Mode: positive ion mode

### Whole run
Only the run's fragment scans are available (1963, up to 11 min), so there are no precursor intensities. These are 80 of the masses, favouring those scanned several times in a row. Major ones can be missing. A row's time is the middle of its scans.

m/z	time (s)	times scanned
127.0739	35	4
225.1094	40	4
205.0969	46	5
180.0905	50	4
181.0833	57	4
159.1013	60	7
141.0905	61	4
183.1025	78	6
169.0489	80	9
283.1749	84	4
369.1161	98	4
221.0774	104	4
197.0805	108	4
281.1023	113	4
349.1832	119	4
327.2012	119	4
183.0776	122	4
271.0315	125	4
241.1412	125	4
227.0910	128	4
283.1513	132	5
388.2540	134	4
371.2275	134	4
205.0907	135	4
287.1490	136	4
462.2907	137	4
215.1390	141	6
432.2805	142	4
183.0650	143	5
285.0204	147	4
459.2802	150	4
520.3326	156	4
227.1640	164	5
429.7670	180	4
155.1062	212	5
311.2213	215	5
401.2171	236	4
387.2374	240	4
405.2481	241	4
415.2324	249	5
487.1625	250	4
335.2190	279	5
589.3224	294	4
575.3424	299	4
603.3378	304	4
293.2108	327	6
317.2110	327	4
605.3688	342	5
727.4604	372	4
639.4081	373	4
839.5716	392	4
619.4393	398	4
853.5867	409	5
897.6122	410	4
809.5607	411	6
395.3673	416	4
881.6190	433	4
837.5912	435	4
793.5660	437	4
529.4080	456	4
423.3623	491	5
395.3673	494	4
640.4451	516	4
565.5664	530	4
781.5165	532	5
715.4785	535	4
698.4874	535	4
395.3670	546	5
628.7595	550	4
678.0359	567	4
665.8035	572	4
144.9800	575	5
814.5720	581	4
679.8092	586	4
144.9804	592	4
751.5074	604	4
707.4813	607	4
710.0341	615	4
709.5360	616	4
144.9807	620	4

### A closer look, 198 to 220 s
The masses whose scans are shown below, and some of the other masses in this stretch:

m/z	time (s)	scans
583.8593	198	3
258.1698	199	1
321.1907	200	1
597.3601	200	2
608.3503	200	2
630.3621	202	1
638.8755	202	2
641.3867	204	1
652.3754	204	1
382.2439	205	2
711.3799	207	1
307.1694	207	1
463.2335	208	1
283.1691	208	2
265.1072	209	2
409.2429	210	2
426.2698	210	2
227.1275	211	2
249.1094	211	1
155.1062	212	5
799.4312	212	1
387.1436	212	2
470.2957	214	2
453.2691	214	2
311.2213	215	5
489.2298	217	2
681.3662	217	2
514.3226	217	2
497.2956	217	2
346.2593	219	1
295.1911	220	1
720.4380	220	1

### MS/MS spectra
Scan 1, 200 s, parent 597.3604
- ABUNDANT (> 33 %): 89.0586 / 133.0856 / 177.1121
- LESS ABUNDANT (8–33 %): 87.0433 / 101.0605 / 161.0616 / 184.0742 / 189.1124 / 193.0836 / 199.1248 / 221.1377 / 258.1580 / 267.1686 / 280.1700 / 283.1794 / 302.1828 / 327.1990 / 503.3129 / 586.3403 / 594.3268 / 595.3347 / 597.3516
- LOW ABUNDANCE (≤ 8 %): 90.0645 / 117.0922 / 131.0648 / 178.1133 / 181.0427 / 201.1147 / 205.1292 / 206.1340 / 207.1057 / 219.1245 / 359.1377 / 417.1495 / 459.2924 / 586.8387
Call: Fragments with one fitting formula: 133.0856 C6H13O3+, 87.0433 C4H7O2+.

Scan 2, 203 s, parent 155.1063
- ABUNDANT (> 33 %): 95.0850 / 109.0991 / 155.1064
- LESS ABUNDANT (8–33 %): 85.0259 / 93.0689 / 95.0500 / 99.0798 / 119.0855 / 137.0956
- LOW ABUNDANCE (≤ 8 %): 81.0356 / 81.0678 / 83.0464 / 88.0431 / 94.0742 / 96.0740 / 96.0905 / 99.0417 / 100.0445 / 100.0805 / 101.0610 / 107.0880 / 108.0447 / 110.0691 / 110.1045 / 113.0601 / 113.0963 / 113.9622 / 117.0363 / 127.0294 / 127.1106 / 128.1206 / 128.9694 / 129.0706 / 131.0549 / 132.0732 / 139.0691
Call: Likely formula C9H14O2 ([M+H]+, ion C9H15O2+). Likely class: Lactones. A better scan would help confirm this.
Peaks: 155.1064 C9H15O2+ (precursor); 137.0956 C9H13O+ (H2O lost); 127.1106 C8H15O+ (CO lost); 119.0855 C9H11+ (2 H2O lost); 113.0601 C6H9O2+ (C3H6 lost); 99.0798 C6H11O+ (C3H4O lost); 95.0850 C7H11+ (C2H4O2 lost); 93.0689 C7H9+ (C2H6O2 lost)
Ranked candidates for C9H14O2 [M+H]+: Octahydrocoumarin, trans-(-)-, O=C1CCC2CCCCC2O1 0.30; 5-pent-1-enyloxolan-2-one, CCCC=CC1CCC(=O)O1 0.16; 5-(3-methylbut-1-enyl)oxolan-2-one, CC(C)C=CC1CCC(=O)O1 0.04; 5-(2,2-dimethylcyclopropyl)oxolan-2-one, CC1(C)CC1C1CCC(=O)O1 0.03; none of these 0.47

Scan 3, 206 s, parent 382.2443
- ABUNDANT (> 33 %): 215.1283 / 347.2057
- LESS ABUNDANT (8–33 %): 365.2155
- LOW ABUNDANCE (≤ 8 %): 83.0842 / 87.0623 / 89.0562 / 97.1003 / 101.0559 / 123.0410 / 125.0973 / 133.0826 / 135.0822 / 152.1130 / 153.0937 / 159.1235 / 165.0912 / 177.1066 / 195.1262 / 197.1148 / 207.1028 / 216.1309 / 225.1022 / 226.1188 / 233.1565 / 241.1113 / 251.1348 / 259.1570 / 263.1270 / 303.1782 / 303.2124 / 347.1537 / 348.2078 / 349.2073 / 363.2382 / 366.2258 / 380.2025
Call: Likely formula C17H32O8 ([M+NH4]+, ion C17H36NO8+). Much of the strong signal is not assigned to this ion.

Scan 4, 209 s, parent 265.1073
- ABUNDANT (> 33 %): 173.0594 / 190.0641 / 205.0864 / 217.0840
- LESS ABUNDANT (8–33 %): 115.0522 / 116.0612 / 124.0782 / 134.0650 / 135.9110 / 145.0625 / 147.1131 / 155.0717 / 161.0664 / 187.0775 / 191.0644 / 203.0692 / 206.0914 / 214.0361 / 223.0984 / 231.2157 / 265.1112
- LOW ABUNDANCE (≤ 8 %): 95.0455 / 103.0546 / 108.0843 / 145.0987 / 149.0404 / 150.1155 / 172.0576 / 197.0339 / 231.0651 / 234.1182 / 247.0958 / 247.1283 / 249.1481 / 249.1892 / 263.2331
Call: Ion formula C14H17O5+; adduct and structure open. A better scan would help confirm this.

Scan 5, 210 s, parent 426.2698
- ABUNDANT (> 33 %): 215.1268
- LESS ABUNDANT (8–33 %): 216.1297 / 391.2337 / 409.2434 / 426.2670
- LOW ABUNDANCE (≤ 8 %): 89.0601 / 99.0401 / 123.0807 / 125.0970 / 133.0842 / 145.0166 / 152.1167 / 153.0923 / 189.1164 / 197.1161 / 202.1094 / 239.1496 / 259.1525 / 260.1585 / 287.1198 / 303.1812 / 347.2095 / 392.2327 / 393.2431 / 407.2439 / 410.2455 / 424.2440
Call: Likely formula C19H36O9 ([M+NH4]+, ion C19H40NO9+). A better scan would help confirm this.
Peaks: 426.2670 C19H40NO9+ (precursor); 409.2434 C19H37O9+ (NH3 lost); 215.1268 C11H19O4+
Ranked candidates for C19H36O9 [M+NH4]+: O=C(O)CCCCCCCC(=O)OCCOCCOCCOCCOCCO (in silico) 0.16; none of these 0.84

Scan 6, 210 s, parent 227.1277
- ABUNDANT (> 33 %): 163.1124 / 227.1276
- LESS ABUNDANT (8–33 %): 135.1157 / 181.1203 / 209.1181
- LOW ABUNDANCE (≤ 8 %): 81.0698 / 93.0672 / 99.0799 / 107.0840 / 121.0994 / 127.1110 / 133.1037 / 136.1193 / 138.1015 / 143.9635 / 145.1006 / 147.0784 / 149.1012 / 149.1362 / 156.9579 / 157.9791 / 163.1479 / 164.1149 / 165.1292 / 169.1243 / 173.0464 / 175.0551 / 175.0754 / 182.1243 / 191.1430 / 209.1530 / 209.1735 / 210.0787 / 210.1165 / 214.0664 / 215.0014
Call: Ion formula C12H19O4+; adduct and structure open. Possibly formed in the source.

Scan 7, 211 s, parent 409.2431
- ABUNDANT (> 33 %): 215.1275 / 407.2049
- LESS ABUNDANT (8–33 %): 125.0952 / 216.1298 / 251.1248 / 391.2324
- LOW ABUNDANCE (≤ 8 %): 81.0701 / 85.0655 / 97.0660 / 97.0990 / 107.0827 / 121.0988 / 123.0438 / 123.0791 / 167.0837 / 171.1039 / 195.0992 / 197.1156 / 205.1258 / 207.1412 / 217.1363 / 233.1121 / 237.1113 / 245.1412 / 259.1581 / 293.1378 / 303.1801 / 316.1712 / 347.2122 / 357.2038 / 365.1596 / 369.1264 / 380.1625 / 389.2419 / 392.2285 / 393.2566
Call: Comes out with scan 5, and together they fit one molecule, C19H36O9, as [M+NH4]+ there and [M+H]+ here. That would make the ion C19H37O9+.
Peaks: 391.2324 C19H35O8+ (H2O lost); 303.1801 C15H27O6+; 215.1275 C11H19O4+; 197.1156 C11H17O3+; 125.0952 C8H13O+
Ranked candidates for C19H36O9 [M+H]+: C#CCOCCOCCOCCOCCOCCOCCOCCOCCO 0.24; CC(=O)OCCOCCOCCOCCOCCOCCC(=O)OC(C)(C)C 0.03; CCCC(=O)OCCOCCOCCOCCOCCOCCC(=O)OCC 0.03; CCOC(=O)CCOCCOCCOCCOCCOCC(=O)OC(C)(C)C 0.03; C=COCCOCCOCCOCCOCCOCCOCCC(=O)OCC 0.03; none of these 0.64

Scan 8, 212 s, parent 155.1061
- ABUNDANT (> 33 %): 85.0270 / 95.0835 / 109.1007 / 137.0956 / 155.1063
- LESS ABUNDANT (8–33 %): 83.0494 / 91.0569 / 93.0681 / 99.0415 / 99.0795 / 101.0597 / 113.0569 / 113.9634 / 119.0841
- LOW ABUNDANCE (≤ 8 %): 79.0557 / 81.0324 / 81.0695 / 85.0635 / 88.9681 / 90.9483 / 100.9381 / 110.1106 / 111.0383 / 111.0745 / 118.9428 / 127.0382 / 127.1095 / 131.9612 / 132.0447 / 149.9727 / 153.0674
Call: Ion formula C9H15O2+; adduct and structure open. A better scan would help confirm this.

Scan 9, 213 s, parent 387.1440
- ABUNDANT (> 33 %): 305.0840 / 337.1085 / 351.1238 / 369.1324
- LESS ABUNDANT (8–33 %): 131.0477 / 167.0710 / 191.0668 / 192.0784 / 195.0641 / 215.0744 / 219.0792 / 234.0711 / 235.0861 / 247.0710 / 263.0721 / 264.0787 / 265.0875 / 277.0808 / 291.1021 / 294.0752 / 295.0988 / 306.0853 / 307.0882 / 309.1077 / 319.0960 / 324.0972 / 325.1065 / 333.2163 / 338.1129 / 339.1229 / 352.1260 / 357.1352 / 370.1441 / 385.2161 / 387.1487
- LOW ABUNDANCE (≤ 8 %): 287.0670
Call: Ion formula C21H23O7+; adduct and structure open. A better scan would help confirm this.

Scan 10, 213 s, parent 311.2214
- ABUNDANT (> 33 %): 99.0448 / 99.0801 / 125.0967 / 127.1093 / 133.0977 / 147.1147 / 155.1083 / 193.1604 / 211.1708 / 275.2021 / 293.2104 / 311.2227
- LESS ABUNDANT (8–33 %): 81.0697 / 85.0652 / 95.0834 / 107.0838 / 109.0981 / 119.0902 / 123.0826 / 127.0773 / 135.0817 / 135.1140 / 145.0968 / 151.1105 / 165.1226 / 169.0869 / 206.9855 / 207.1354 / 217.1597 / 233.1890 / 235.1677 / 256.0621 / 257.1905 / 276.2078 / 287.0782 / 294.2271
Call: Mass differences fit H2O to 293.2104. Fragments with one fitting formula: 99.0801 C6H11O+, 85.0652 C5H9O+, 81.0697 C6H9+.

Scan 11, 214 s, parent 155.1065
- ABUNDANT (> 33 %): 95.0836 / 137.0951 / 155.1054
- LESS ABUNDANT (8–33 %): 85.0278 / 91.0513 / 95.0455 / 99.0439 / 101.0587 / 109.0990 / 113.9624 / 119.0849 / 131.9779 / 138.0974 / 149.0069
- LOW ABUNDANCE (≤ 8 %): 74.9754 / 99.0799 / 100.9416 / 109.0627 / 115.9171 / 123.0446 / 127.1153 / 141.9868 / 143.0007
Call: Ion formula C9H15O2+; adduct and structure open. A better scan would help confirm this.

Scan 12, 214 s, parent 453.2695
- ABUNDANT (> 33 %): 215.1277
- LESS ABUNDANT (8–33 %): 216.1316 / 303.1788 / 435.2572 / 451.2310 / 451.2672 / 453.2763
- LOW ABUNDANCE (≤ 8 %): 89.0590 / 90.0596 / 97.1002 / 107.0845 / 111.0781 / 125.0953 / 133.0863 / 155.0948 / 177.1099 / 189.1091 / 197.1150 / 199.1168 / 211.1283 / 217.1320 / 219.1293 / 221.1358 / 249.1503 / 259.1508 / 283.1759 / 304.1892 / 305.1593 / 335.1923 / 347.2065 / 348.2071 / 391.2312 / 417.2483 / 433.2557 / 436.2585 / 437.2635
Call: Likely formula C21H40O10 ([M+H]+, ion C21H41O10+). A better scan would help confirm this.
Peaks: 435.2572 C21H39O9+ (H2O lost); 347.2065 C17H31O7+; 303.1788 C15H27O6+; 215.1277 C11H19O4+; 89.0590 C4H9O2+
Ranked candidates for C21H40O10 [M+H]+: O=C(O)CCCCCCCC(=O)OCCOCCOCCOCCOCCOCCO (in silico) 0.15; none of these 0.85

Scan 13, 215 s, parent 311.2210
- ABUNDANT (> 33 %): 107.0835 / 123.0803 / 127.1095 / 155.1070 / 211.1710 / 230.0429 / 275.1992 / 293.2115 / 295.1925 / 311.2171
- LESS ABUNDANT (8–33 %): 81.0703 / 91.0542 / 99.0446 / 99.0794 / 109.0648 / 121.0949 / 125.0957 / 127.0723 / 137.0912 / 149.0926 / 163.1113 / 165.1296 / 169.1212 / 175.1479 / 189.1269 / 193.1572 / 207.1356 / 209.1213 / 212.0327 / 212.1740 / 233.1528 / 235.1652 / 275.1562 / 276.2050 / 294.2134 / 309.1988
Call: Mass differences fit 2 H2O to 275.1992. Fragments with one fitting formula: 163.1113 C11H15O+, 125.0957 C8H13O+, 123.0803 C8H11O+, 109.0648 C7H9O+, 91.0542 C7H7+.

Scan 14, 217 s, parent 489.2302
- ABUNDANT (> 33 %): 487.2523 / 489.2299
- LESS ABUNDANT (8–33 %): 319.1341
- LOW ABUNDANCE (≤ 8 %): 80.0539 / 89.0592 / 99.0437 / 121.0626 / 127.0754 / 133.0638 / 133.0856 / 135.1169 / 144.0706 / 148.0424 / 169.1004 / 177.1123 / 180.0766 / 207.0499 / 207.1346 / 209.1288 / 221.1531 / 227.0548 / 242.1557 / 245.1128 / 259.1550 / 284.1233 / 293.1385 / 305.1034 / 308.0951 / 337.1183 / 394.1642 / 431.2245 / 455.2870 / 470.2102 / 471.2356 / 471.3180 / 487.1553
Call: Ion formula probably C19H33N6O9+. The call may need more than this one scan.

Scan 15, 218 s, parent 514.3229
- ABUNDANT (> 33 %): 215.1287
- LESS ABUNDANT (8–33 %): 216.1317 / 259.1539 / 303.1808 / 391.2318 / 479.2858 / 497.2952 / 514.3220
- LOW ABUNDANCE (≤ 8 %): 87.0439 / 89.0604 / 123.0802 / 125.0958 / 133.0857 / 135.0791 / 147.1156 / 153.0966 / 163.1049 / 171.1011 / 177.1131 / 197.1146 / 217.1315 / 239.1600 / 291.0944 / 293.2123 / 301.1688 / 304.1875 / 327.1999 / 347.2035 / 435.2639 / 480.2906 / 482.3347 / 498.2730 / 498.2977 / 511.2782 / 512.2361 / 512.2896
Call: Likely formula C23H44O11 ([M+NH4]+, ion C23H48NO11+).

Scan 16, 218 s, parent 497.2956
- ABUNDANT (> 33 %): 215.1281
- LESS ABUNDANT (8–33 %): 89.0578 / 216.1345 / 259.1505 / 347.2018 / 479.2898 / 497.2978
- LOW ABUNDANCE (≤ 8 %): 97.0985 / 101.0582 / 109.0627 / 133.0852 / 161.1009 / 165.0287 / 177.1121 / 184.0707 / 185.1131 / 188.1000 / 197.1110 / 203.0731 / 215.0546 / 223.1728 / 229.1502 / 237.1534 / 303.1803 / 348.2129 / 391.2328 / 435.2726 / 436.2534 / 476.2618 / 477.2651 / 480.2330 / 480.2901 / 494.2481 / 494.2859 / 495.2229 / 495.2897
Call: Appears at about the same time as scan 15, and the two masses fit one molecule, C23H44O11, as [M+NH4]+ there and [M+H]+ here. That would make the ion C23H45O11+.

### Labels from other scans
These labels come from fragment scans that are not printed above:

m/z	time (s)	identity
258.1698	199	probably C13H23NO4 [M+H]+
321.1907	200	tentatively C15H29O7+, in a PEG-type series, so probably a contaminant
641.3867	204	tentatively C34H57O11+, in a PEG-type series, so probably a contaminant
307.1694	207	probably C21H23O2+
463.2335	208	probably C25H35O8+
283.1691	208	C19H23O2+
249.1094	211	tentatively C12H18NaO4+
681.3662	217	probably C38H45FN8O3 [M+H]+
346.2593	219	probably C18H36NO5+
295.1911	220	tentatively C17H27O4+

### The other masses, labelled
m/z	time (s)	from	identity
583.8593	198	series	likely a PEG-type polymer or detergent, one of a series with steps of C2H4O
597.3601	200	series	likely a PEG-type polymer or detergent, one of a series with steps of C2H4O
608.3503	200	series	likely a PEG-type polymer or detergent, one of a series with steps of C2H4O
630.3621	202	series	likely a PEG-type polymer or detergent, one of a series with steps of C2H4O
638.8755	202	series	likely a PEG-type polymer or detergent, one of a series with steps of C2H4O
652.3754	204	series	likely a PEG-type polymer or detergent, one of a series with steps of C2H4O
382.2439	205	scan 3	probably C17H32O8 [M+NH4]+ (the spectrum may be mixed), in a PEG-type series, so probably a contaminant
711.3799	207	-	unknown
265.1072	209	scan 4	probably C14H17O5+
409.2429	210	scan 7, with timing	probably [M+H]+ of the molecule that gives 426.2698 (C19H36O9), in a PEG-type series, so probably a contaminant
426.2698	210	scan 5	probably C19H36O9 [M+NH4]+, in a PEG-type series, so probably a contaminant
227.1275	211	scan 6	probably C12H19O4+
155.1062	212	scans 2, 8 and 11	probably C9H14O2 [M+H]+
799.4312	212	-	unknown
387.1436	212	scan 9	probably C21H23O7+
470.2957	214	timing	probably [M+NH4]+ of the molecule that gives 453.2691 (C21H40O10), in a PEG-type series, so probably a contaminant
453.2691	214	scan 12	probably C21H40O10 [M+H]+, in a PEG-type series, so probably a contaminant
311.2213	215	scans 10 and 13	unknown
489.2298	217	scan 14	tentatively C19H33N6O9+
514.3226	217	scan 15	probably C23H44O11 [M+NH4]+, in a PEG-type series, so probably a contaminant
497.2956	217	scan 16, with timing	probably [M+H]+ of the molecule that gives 514.3226 (C23H44O11), in a PEG-type series, so probably a contaminant
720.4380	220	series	likely a PEG-type polymer or detergent, one of a series with steps of C2H4O

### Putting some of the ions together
- At 210 s, 2 masses probably come from one molecule, C19H36O9, in a PEG-type series, so probably a contaminant: 426.2698 [M+NH4]+ and 409.2429 [M+H]+.
- At 214 s, 2 masses probably come from one molecule, C21H40O10, in a PEG-type series, so probably a contaminant: 453.2691 [M+H]+ and 470.2957 [M+NH4]+.
- At 217 s, 2 masses probably come from one molecule, C23H44O11, in a PEG-type series, so probably a contaminant: 514.3226 [M+NH4]+ and 497.2956 [M+H]+.